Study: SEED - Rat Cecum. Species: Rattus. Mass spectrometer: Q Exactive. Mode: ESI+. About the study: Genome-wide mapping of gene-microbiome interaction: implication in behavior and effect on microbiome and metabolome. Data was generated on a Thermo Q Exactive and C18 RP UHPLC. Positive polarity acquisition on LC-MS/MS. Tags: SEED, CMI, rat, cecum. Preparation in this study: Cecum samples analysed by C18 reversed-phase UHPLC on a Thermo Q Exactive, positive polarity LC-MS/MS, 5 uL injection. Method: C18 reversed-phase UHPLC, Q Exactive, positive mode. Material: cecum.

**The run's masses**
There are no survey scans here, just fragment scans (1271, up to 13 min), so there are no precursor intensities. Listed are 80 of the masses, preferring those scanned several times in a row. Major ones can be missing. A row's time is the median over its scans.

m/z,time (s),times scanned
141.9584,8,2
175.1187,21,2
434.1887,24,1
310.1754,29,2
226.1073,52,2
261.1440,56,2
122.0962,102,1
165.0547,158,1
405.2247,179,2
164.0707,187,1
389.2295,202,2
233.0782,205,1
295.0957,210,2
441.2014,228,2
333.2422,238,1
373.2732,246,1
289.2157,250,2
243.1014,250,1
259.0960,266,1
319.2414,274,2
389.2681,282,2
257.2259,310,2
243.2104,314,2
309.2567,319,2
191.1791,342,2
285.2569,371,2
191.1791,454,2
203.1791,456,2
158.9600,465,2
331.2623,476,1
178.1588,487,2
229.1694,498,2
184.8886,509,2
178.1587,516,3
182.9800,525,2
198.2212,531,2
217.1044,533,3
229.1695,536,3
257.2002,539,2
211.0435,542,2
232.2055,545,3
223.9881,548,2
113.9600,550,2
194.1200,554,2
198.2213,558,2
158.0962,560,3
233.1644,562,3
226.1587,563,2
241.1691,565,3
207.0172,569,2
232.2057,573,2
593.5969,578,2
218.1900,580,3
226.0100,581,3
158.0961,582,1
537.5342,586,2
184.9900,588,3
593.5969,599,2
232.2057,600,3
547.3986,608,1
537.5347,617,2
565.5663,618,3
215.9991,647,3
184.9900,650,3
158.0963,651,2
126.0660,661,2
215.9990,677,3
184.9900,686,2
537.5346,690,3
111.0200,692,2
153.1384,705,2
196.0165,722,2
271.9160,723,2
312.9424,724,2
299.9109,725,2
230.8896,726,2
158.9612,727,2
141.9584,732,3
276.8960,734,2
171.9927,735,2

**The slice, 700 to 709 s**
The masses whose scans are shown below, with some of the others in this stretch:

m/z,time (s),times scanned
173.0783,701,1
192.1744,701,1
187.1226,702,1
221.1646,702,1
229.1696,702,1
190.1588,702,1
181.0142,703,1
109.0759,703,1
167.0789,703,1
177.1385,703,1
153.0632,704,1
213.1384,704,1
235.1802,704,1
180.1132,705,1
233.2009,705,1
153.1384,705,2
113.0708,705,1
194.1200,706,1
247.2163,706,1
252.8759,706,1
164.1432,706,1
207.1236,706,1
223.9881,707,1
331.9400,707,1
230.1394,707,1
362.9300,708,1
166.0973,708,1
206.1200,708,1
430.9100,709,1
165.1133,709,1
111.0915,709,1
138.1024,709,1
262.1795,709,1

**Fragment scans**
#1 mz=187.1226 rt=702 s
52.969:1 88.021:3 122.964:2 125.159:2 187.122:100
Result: Tentative composition C12H15N2+. This ion alone may not settle the call.

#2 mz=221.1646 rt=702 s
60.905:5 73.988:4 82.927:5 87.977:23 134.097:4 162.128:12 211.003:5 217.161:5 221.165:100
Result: The ion is C13H21N2O+. This scan alone may not settle the call.

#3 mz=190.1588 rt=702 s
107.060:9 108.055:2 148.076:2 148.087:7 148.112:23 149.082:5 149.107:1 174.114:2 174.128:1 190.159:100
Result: Tentative composition C13H20N+. Estimated probability 0.66.

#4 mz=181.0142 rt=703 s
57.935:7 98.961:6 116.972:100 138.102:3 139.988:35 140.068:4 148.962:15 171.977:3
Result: Reads as inorganic or metal-containing ion. Estimated probability 0.80.

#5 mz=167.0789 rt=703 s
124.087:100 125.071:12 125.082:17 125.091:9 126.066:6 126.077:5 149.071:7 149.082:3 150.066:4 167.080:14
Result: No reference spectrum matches. No confident formula. Fragments with one fitting formula: 126.066 C5H8N3O+, 125.071 C6H9N2O+.

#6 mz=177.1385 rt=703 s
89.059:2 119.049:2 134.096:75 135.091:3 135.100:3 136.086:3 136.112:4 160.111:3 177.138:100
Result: C11H17N2+; most likely C11H16N2 as [M+H]+. No structure assigned. Estimated probability 0.89.
Structure candidates for C11H16N2 [M+H]+, most likely first: 1-(3-Methylphenyl)piperazine, Cc1cccc(N2CCNCC2)c1 0.20; 1-(4-methylphenyl)piperazine, Cc1ccc(N2CCNCC2)cc1 0.05; Ortho-Methylphenylpiperazine, Cc1ccccc1N1CCNCC1 0.03; 1-methyl-3-phenylpiperazine, CN1CCNC(c2ccccc2)C1 0.03; none of these 0.69

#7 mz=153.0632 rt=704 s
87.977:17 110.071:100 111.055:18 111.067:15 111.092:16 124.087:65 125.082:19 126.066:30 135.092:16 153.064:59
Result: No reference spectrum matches. No confident formula. Fragments with one fitting formula: 111.067 C4H7N4+, 111.055 C5H7N2O+.

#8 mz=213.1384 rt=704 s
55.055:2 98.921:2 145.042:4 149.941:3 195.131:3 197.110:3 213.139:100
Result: Tentative composition C14H17N2+. This ion alone may not settle the call.

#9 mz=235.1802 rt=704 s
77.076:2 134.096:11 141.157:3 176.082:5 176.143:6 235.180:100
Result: C14H23N2O+; most likely C14H22N2O as [M+H]+. No structure assigned. Estimated probability 0.86.
Structure candidates for C14H22N2O [M+H]+, most likely first: CC(=O)NC(C)(C)Cc1ccc(N(C)C)cc1 0.22; 3-(2-methyl-6-propan-2-ylanilino)butanamide, Cc1cccc(C(C)C)c1NC(C)CC(N)=O 0.03; none of these 0.75

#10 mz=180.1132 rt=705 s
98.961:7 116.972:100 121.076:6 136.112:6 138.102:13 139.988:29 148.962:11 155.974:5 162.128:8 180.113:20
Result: Tentative composition C9H14N3O+. This scan alone may not settle the call. Much of the strong signal is not assigned to this ion.

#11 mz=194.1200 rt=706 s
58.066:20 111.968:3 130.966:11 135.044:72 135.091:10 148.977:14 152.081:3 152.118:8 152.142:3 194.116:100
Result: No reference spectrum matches. No confident formula. Fragments with one fitting formula: 58.066 C3H8N+.

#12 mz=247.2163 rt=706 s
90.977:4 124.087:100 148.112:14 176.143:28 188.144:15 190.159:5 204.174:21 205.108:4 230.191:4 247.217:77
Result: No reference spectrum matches. No confident formula. Losses from the precursor: C3H9N to 188.144. Fragments with one fitting formula: 148.112 C10H14N+.

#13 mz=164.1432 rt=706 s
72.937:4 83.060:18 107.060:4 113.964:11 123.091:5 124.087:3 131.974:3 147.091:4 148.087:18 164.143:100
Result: Tentative composition C11H18N+.

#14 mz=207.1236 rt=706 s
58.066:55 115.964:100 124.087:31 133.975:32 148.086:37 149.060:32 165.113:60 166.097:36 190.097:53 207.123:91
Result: The ion is C10H15N4O+. Estimated probability 1.00.

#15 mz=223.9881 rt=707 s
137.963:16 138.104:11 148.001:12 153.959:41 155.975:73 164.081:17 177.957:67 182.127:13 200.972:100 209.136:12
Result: Reads as inorganic or metal-containing ion. Estimated probability 0.80.

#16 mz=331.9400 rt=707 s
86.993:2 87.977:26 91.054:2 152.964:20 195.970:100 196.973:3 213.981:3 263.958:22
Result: Reads as inorganic or metal-containing ion. Estimated probability 0.80.

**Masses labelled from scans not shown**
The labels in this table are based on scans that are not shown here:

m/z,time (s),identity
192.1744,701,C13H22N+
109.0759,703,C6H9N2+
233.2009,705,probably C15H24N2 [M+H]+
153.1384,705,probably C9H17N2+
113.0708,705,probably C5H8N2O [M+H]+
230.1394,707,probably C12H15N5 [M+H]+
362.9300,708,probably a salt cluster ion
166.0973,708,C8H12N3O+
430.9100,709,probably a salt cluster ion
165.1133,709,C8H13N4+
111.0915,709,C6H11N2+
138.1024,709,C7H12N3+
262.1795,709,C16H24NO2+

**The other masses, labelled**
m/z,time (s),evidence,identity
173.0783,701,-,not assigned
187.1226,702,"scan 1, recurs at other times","tentatively C12H15N2+ (perhaps background, or a peak's tail)"
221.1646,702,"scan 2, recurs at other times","probably C13H21N2O+ (perhaps background, or a peak's tail)"
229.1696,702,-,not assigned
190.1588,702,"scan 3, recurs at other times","tentatively C13H20N+ (perhaps background, or a peak's tail)"
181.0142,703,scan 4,probably an inorganic or metal-containing ion
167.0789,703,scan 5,not assigned
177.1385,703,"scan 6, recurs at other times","probably C11H16N2 [M+H]+ (perhaps background, or a peak's tail)"
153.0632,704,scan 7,not assigned
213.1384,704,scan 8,tentatively C14H17N2+
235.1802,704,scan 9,probably C14H22N2O [M+H]+
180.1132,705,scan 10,tentatively C9H14N3O+ (the spectrum may be mixed)
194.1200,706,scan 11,not assigned
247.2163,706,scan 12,not assigned
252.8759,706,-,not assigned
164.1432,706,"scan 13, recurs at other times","tentatively C11H18N+ (perhaps background, or a peak's tail)"
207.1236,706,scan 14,C10H15N4O+
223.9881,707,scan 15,probably an inorganic or metal-containing ion
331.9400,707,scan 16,probably an inorganic or metal-containing ion
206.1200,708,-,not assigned